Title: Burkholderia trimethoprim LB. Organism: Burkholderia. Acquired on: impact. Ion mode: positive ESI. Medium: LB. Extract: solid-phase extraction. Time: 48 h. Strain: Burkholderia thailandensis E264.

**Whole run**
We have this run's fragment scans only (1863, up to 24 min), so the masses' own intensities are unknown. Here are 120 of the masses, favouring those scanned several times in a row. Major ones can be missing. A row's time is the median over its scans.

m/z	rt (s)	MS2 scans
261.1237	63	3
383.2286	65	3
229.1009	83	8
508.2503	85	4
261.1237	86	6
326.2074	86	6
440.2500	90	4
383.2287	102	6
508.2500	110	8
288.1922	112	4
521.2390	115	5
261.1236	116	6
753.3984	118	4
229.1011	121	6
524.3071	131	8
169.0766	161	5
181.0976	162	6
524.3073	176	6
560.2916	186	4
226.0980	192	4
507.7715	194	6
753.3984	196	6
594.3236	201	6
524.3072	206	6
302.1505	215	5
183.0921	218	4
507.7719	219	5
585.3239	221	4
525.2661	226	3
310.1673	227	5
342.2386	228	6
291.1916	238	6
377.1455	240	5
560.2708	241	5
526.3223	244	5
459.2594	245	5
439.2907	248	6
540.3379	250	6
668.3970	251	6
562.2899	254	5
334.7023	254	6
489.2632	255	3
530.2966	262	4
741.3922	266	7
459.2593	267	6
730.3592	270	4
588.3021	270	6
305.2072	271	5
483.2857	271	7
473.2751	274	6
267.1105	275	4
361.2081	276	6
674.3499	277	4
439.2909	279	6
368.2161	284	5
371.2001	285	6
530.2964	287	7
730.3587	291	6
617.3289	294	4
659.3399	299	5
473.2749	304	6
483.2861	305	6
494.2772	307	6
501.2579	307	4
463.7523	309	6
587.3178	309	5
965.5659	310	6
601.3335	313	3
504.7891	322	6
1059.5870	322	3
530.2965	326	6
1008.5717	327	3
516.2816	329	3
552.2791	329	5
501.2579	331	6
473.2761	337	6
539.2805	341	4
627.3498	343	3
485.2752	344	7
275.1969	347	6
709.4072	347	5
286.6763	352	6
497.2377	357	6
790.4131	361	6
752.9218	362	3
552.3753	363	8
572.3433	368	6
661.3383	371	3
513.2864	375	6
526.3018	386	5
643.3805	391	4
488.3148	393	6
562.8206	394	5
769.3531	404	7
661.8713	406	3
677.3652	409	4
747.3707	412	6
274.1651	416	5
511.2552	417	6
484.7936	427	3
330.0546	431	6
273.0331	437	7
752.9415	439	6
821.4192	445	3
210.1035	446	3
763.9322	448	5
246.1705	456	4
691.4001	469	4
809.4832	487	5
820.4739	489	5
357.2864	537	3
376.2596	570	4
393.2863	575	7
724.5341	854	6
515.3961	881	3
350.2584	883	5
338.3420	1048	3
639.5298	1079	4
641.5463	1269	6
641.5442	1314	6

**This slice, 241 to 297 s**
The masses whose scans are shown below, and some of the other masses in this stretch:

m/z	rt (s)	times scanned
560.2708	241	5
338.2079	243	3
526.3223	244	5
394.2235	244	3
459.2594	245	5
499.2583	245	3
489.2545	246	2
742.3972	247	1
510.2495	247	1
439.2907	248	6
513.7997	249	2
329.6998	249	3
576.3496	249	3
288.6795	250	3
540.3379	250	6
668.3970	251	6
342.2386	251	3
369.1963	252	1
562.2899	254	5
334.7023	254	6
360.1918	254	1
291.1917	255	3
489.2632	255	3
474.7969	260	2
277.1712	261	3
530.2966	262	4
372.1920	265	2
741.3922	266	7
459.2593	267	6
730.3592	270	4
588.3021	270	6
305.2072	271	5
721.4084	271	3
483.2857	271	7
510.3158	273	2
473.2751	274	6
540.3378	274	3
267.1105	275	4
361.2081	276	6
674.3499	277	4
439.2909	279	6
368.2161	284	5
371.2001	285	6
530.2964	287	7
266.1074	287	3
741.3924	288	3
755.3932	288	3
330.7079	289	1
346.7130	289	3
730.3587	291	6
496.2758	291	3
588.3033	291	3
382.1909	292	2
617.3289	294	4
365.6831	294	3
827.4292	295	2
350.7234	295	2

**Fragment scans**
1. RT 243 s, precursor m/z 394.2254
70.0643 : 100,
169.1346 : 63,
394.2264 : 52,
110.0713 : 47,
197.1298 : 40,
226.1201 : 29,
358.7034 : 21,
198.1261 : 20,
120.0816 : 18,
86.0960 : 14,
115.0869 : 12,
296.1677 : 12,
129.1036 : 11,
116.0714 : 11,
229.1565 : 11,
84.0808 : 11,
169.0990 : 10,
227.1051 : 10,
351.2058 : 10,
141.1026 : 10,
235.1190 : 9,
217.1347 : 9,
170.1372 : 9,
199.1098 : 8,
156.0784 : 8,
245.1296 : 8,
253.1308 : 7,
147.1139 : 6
Low-mass fragments fit 169.1346 C9H17N2O+, 129.1036 C6H13N2O+, 116.0714 C5H10NO2+, 115.0869 C5H11N2O+, 110.0713 C5H8N3+, 86.0960 C5H12N+, 84.0808 C5H10N+. Possible markers: 110.0713 (histidine immonium). No formula scored well. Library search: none.

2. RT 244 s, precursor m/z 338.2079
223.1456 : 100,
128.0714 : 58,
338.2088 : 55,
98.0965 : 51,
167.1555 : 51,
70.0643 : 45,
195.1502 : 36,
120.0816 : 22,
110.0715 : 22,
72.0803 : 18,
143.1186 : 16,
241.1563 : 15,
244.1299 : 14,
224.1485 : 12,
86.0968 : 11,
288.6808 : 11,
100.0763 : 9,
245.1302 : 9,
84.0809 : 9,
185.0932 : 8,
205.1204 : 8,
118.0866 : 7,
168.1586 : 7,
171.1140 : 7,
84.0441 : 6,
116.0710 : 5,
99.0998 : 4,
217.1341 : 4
Ion formula probably C17H28N3O4+. (p = 0.77).
Annotated peaks:
m/z 338.2088 precursor
m/z 245.1302 C14H17N2O2+
m/z 244.1299 C10H18N3O4+
m/z 241.1563 C12H21N2O3+
m/z 223.1456 C12H19N2O2+
m/z 217.1341 C13H17N2O+
m/z 195.1502 C11H19N2O+
m/z 185.0932 C8H13N2O3+
m/z 171.1140 C8H15N2O2+
m/z 167.1555 C10H19N2+
m/z 143.1186 C7H15N2O+
m/z 128.0714 C6H10NO2+
m/z 118.0866 C5H12NO2+
m/z 116.0710 C5H10NO2+
m/z 110.0715 C5H8N3+
m/z 100.0763 C5H10NO+
m/z 98.0965 C6H12N+
m/z 86.0968 C5H12N+
m/z 84.0809 C5H10N+
m/z 84.0441 C4H6NO+
m/z 72.0803 C4H10N+

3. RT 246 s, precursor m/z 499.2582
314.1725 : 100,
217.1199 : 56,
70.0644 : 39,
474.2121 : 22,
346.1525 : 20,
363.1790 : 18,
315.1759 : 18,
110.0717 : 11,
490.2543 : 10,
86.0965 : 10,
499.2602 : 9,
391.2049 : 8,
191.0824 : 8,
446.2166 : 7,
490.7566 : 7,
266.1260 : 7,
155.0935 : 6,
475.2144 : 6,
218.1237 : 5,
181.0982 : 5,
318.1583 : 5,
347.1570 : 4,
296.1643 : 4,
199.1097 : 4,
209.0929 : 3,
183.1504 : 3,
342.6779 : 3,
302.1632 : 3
Low-mass fragments fit 110.0717 C5H8N3+, 86.0965 C5H12N+. No formula scored well. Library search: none.

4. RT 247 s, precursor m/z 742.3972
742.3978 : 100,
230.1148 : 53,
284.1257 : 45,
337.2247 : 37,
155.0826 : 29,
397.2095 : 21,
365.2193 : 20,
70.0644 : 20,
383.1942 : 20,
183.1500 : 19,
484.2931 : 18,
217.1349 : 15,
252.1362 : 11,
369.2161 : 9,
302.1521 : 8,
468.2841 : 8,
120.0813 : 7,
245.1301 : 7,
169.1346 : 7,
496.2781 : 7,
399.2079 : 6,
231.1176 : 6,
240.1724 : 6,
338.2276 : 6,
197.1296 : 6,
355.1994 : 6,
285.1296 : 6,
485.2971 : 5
Likely formula C36H52N8O9 ([M+H]+, ion C36H53N8O9+). The selected precursor is its M+1 isotope peak. (p = 0.85)

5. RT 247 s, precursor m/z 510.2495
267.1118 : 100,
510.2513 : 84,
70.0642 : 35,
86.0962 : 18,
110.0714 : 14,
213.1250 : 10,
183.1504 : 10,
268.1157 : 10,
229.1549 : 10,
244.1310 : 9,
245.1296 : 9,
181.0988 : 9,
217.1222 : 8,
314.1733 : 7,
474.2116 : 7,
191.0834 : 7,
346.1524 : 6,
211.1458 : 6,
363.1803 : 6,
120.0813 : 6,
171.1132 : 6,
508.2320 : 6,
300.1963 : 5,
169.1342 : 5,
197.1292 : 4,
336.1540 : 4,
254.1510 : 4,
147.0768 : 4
Low-mass fragments fit 110.0714 C5H8N3+, 86.0962 C5H12N+. Possible markers: 86.0962 (leucine or isoleucine immonium). No formula scored well. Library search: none.

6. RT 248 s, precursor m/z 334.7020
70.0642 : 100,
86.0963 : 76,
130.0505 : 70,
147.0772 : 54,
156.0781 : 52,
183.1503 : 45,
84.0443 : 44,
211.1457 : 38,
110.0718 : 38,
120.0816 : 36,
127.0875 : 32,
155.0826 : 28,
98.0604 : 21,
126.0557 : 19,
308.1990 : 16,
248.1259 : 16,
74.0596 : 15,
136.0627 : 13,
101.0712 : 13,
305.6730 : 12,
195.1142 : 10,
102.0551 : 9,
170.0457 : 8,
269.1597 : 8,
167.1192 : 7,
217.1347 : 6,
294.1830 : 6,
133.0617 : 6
Low-mass fragments fit 130.0505 C5H8NO3+, 127.0875 C6H11N2O+, 126.0557 C6H8NO2+, 102.0551 C4H8NO2+, 101.0712 C4H9N2O+, 98.0604 C5H8NO+, 86.0963 C5H12N+, 84.0443 C4H6NO+, 74.0596 C3H8NO+. Possible markers: 86.0963 (leucine or isoleucine immonium), 84.0443 (glutamate or glutamine fragment). No formula scored well. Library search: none.

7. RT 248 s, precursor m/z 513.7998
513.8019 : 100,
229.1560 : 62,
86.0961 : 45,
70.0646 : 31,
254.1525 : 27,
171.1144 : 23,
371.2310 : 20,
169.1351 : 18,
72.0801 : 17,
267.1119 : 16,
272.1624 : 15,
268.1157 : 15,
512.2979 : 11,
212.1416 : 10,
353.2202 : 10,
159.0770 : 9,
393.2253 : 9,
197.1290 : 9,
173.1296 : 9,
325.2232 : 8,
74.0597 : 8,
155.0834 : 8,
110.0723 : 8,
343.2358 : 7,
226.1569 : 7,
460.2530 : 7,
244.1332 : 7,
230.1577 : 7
Low-mass fragments fit 169.1351 C9H17N2O+, 159.0770 C6H11N2O3+, 86.0961 C5H12N+, 74.0597 C3H8NO+, 70.0646 C4H8N+. Possible markers: 86.0961 (leucine or isoleucine immonium), 70.0646 (proline immonium). No formula scored well. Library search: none.

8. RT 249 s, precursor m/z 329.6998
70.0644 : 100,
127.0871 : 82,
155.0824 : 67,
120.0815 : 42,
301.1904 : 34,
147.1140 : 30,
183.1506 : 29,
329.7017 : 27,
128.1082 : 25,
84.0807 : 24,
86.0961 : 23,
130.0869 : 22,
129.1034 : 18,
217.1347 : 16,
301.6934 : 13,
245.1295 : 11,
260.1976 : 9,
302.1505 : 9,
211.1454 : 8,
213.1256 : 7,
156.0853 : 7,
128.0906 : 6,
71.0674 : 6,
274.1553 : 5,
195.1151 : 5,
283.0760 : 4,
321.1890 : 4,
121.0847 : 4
Low-mass fragments fit 129.1034 C6H13N2O+, 128.1082 C7H14NO+, 127.0871 C6H11N2O+, 86.0961 C5H12N+, 84.0807 C5H10N+. Possible markers: 86.0961 (leucine or isoleucine immonium), 84.0807 (lysine or pipecolate immonium). No formula scored well. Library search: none.

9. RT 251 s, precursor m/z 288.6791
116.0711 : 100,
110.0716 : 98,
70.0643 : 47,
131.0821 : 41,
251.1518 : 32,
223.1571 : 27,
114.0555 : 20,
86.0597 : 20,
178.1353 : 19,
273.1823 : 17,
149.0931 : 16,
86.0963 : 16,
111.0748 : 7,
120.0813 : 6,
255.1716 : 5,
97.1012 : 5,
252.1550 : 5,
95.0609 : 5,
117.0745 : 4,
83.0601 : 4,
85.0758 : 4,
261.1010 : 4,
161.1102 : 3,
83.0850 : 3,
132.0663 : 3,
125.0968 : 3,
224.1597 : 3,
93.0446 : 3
Low-mass fragments fit 86.0963 C5H12N+, 86.0597 C4H8NO+. Possible markers: 86.0963 (leucine or isoleucine immonium). No formula scored well. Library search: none.

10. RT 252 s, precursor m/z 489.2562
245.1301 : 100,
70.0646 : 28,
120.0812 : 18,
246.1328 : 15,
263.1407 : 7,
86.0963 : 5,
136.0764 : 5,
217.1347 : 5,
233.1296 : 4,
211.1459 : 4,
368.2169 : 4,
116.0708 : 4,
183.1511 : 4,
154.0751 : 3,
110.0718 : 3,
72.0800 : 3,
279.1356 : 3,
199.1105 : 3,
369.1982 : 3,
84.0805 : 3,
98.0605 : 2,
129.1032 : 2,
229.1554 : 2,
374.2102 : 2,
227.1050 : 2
Ion formula probably C21H37N4O9+. The call may need more than this one scan. (p = 0.67).
Annotated peaks:
m/z 263.1407 C14H19N2O3+
m/z 245.1301 C14H17N2O2+
m/z 233.1296 C13H17N2O2+
m/z 217.1347 C13H17N2O+
m/z 211.1459 C11H19N2O2+
m/z 136.0764 C8H10NO+
m/z 86.0963 C5H12N+
m/z 70.0646 C4H8N+

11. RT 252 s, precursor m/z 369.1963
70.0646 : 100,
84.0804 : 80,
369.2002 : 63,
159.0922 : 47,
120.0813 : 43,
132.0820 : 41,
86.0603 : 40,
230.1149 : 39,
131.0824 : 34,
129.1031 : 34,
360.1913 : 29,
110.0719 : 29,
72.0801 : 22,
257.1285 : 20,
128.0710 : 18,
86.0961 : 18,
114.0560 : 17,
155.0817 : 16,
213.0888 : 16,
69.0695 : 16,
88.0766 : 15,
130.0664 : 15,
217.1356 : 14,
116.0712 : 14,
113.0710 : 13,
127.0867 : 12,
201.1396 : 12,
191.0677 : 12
Low-mass fragments fit 159.0922 C10H11N2+, 132.0820 C9H10N+, 130.0664 C9H8N+, 129.1031 C6H13N2O+, 116.0712 C5H10NO2+, 114.0560 C5H8NO2+, 113.0710 C5H9N2O+, 88.0766 C4H10NO+, 86.0961 C5H12N+, 86.0603 C4H8NO+, 84.0804 C5H10N+, 69.0695 C5H9+. Possible markers: 159.0922 (tryptophan immonium), 130.0664 (indole methylene), 86.0961 (leucine or isoleucine immonium). No formula scored well. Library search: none.

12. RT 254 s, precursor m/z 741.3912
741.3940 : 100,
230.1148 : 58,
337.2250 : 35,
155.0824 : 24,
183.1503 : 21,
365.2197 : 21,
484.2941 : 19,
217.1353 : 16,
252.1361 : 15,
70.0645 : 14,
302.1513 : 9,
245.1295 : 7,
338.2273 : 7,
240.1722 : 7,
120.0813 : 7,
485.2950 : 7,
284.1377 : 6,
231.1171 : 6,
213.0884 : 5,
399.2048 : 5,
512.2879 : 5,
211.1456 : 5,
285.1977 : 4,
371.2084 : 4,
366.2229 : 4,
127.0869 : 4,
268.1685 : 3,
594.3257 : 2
Likely formula C36H52N8O9 ([M+H]+, ion C36H53N8O9+). (p = 0.88).
Ranked candidates for C36H52N8O9 [M+H]+:
CCC(C)C(NC(=O)C1CCCN1C(=O)CNC(=O)C1CCCN1C(=O)C(N)Cc1ccccc1)C(=O)N1CCCC1C(=O)NC(CC(N)=O)C(=O)O (0.47)
none of these (0.53)
Annotated peaks:
m/z 741.3940 precursor
m/z 302.1513 C16H20N3O3+
m/z 285.1977 C18H25N2O+
m/z 252.1361 C12H18N3O3+
m/z 245.1295 C14H17N2O2+
m/z 240.1722 C12H22N3O2+
m/z 217.1353 C13H17N2O+
m/z 211.1456 C11H19N2O2+
m/z 155.0824 C7H11N2O2+
m/z 127.0869 C6H11N2O+
m/z 70.0645 C4H8N+

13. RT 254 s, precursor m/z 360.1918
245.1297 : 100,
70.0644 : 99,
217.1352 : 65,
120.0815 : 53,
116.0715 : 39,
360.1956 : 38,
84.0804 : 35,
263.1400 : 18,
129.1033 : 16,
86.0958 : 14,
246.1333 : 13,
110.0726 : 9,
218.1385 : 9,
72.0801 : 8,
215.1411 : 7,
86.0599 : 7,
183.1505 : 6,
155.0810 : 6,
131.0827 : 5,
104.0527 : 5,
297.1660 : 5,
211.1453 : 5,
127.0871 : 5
Ion formula probably C19H26N3O4+. The call may need more than this one scan. (p = 0.58).
Ranked candidates for C19H25N3O4 [M+H]+:
Pro-Pro-Phe, O=C(O)C(Cc1ccccc1)NC(=O)C1CCCN1C(=O)C1CCCN1 (0.36)
none of these (0.64)
Annotated peaks:
m/z 360.1956 precursor
m/z 263.1400 C14H19N2O3+
m/z 245.1297 C14H17N2O2+
m/z 217.1352 C13H17N2O+
m/z 211.1453 C11H19N2O2+
m/z 131.0827 C5H11N2O2+
m/z 129.1033 C6H13N2O+
m/z 127.0871 C6H11N2O+
m/z 116.0715 C5H10NO2+
m/z 110.0726 C5H8N3+
m/z 86.0958 C5H12N+
m/z 86.0599 C4H8NO+
m/z 84.0804 C5H10N+
m/z 72.0801 C4H10N+
m/z 70.0644 C4H8N+

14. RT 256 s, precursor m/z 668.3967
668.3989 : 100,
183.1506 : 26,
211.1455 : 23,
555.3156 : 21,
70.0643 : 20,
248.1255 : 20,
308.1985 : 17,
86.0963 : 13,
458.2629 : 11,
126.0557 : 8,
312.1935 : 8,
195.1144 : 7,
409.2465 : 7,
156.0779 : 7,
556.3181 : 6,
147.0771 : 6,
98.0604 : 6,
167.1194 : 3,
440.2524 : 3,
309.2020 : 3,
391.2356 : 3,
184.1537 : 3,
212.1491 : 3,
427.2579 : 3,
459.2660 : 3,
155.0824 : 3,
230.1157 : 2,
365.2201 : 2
[M+H]+ of C31H53N7O9; a weak lead is CCC(C)C(N)C(=O)N1CCCC1C(=O)N1CCCC1C(=O)NC(CC(C)C)C(=O)NC(C(=O)NC(CCC(N)=O)C(=O)O)C(C)O or something close to it. (p = 0.52). Class: Polypeptides.
Ranked candidates for C31H53N7O9 [M+H]+:
CCC(C)C(N)C(=O)N1CCCC1C(=O)N1CCCC1C(=O)NC(CC(C)C)C(=O)NC(C(=O)NC(CCC(N)=O)C(=O)O)C(C)O (0.24)
none of these (0.76)
Annotated peaks:
m/z 668.3989 precursor
m/z 555.3156 C25H43N6O8+
m/z 458.2629 C20H36N5O7+
m/z 440.2524 C20H34N5O6+
m/z 427.2579 C20H35N4O6+
m/z 308.1985 C16H26N3O3+
m/z 230.1157 C10H12N7+
m/z 211.1455 C11H19N2O2+
m/z 195.1144 C10H15N2O2+
m/z 167.1194 C9H15N2O+
m/z 156.0779 C6H10N3O2+
m/z 155.0824 C7H11N2O2+
m/z 147.0771 C5H11N2O3+
m/z 126.0557 C6H8NO2+
m/z 98.0604 C5H8NO+
m/z 86.0963 C5H12N+

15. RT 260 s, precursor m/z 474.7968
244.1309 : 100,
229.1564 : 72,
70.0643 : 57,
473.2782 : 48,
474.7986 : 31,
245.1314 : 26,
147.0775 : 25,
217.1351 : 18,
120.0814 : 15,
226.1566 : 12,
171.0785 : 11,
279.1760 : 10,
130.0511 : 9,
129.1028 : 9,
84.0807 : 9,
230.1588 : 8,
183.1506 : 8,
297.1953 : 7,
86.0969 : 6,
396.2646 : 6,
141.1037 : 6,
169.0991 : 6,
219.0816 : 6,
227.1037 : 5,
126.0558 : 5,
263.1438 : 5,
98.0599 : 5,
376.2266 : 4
Low-mass fragments fit 130.0511 C5H8NO3+, 129.1028 C6H13N2O+, 126.0558 C6H8NO2+, 86.0969 C5H12N+, 84.0807 C5H10N+. No formula scored well. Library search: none.

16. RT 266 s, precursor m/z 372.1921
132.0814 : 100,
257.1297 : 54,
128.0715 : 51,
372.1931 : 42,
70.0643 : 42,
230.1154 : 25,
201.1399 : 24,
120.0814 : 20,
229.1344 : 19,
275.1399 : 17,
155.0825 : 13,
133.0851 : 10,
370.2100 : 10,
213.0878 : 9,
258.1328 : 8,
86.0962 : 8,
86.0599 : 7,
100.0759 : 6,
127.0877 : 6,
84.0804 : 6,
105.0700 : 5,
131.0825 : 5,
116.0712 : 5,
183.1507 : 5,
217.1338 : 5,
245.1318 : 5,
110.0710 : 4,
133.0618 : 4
Likely formula C20H25N3O4 ([M+H]+, ion C20H26N3O4+). (p = 0.71). Class: Carboxylic acids and derivatives.
Annotated peaks:
m/z 372.1931 precursor
m/z 275.1399 C15H19N2O3+
m/z 257.1297 C15H17N2O2+
m/z 230.1154 C9H16N3O4+
m/z 229.1344 C14H17N2O+
m/z 217.1338 C13H17N2O+
m/z 213.0878 C9H13N2O4+
m/z 201.1399 C13H17N2+
m/z 155.0825 C7H11N2O2+
m/z 133.0618 C4H9N2O3+
m/z 132.0814 C9H10N+
m/z 131.0825 C5H11N2O2+
m/z 128.0715 C6H10NO2+
m/z 127.0877 C6H11N2O+
m/z 116.0712 C5H10NO2+
m/z 110.0710 C5H8N3+
m/z 105.0700 C8H9+
m/z 100.0759 C5H10NO+
m/z 86.0962 C5H12N+
m/z 86.0599 C4H8NO+
m/z 84.0804 C5H10N+

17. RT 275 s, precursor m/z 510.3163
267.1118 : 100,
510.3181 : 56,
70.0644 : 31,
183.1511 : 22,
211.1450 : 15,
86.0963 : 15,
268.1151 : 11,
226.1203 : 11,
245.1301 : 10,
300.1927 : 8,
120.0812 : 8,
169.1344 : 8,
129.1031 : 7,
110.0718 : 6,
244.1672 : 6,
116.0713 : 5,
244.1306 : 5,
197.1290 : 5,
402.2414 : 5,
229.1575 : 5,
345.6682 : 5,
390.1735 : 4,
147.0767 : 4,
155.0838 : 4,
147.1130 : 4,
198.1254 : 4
Low-mass fragments fit 169.1344 C9H17N2O+, 129.1031 C6H13N2O+, 116.0713 C5H10NO2+, 110.0718 C5H8N3+, 86.0963 C5H12N+. Possible markers: 86.0963 (leucine or isoleucine immonium). No formula scored well. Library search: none.

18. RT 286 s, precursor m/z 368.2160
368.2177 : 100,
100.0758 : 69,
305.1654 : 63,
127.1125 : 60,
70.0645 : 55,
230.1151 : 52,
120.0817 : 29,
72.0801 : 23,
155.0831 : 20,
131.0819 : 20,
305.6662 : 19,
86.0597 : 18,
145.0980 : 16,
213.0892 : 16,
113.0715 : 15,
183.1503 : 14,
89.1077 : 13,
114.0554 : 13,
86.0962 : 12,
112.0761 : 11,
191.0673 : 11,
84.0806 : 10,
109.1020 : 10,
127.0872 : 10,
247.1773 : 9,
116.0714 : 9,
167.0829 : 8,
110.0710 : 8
Low-mass fragments fit 145.0980 C6H13N2O2+, 131.0819 C5H11N2O2+, 127.1125 C8H15O+, 127.0872 C6H11N2O+, 116.0714 C5H10NO2+, 114.0554 C5H8NO2+, 113.0715 C5H9N2O+, 112.0761 C6H10NO+, 110.0710 C5H8N3+, 109.1020 C8H13+, 89.1077 C4H13N2+, 86.0962 C5H12N+, 86.0597 C4H8NO+, 84.0806 C5H10N+. Possible markers: 86.0962 (leucine or isoleucine immonium), 84.0806 (lysine or pipecolate immonium). No formula scored well. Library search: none.

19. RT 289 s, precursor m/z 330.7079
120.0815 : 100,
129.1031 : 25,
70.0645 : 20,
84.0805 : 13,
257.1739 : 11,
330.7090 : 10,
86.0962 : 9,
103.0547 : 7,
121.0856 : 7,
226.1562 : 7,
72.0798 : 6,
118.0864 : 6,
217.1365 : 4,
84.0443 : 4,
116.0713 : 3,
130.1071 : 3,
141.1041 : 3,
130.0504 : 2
Low-mass fragments fit 129.1031 C6H13N2O+, 118.0864 C5H12NO2+, 103.0547 C8H7+, 86.0962 C5H12N+, 84.0805 C5H10N+. No formula scored well. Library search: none.

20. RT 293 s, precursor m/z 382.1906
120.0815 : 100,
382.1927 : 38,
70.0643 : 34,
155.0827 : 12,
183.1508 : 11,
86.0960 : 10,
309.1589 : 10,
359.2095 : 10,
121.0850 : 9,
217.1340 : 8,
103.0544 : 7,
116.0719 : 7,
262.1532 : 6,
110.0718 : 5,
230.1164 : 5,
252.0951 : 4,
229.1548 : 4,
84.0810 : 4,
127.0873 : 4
Low-mass fragments fit 103.0544 C8H7+, 86.0960 C5H12N+. No formula scored well. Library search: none.

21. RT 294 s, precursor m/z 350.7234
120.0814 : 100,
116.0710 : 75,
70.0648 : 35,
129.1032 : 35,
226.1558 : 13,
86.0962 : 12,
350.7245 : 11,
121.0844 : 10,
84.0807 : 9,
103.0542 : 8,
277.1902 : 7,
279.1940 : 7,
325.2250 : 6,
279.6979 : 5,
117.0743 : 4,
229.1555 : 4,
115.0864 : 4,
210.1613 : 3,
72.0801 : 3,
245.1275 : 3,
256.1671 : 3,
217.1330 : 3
Low-mass fragments fit 129.1032 C6H13N2O+, 116.0710 C5H10NO2+, 103.0542 C8H7+, 86.0962 C5H12N+, 84.0807 C5H10N+, 70.0648 C4H8N+. Possible markers: 70.0648 (proline immonium). No formula scored well. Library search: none.

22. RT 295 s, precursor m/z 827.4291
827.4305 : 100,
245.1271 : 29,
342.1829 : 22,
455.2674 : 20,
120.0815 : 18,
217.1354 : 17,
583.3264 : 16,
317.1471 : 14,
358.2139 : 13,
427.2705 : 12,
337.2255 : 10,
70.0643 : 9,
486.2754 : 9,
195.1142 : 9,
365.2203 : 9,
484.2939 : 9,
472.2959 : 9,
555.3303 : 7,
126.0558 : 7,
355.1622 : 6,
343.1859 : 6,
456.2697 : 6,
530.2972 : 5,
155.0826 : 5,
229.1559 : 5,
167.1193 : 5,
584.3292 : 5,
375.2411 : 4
Low-mass fragments fit 167.1193 C9H15N2O+, 126.0558 C6H8NO2+. No formula scored well. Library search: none.

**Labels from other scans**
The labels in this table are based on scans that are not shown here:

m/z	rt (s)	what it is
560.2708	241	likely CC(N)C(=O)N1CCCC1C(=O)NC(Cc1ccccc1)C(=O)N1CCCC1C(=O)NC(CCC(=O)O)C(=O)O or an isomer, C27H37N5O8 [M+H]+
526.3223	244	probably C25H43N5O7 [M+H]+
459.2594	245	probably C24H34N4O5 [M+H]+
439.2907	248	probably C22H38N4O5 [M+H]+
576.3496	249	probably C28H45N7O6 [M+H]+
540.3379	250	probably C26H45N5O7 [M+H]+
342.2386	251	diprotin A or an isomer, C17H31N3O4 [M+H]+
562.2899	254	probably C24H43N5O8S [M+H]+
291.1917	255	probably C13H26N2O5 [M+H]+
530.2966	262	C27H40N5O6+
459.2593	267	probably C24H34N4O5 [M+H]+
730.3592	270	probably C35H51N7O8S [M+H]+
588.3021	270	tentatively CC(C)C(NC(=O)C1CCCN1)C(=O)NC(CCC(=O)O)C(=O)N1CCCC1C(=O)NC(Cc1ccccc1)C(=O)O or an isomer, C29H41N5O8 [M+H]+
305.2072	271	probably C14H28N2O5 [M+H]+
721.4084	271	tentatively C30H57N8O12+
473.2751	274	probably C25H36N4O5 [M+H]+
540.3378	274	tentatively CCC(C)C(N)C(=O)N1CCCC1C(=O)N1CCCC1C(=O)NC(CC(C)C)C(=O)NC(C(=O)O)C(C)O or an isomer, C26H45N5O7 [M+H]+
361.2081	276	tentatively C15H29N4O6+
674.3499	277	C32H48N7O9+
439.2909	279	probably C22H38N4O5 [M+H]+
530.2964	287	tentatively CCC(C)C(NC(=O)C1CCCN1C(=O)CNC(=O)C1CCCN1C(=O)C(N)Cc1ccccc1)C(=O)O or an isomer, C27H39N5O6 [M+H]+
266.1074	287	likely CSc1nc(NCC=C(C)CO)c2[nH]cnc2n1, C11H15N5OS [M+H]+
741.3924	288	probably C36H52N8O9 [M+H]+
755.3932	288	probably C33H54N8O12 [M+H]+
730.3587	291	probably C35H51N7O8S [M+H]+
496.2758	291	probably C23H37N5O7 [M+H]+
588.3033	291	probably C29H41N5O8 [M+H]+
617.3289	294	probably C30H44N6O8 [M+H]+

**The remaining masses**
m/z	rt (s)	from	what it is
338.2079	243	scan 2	tentatively C17H28N3O4+
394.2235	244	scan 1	unassigned
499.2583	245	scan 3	unassigned
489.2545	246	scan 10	tentatively C21H37N4O9+
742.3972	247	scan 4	perhaps an isotope peak of C36H53N8O9+
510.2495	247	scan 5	unassigned
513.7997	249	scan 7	unassigned
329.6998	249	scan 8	unassigned
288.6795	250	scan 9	unassigned
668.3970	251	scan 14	tentatively CCC(C)C(N)C(=O)N1CCCC1C(=O)N1CCCC1C(=O)NC(CC(C)C)C(=O)NC(C(=O)NC(CCC(N)=O)C(=O)O)C(C)O or an isomer, C31H53N7O9 [M+H]+
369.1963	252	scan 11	unassigned
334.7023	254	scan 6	unassigned
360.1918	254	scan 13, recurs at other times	tentatively C19H26N3O4+ (perhaps background, or a peak's tail)
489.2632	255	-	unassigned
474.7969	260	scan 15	unassigned
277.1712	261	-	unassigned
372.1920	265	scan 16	probably C20H25N3O4 [M+H]+
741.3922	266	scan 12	probably C36H52N8O9 [M+H]+
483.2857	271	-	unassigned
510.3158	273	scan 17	unassigned
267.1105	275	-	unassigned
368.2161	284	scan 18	unassigned
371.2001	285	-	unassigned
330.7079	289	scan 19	unassigned
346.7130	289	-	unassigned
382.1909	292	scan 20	unassigned
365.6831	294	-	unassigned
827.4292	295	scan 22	unassigned
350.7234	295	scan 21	unassigned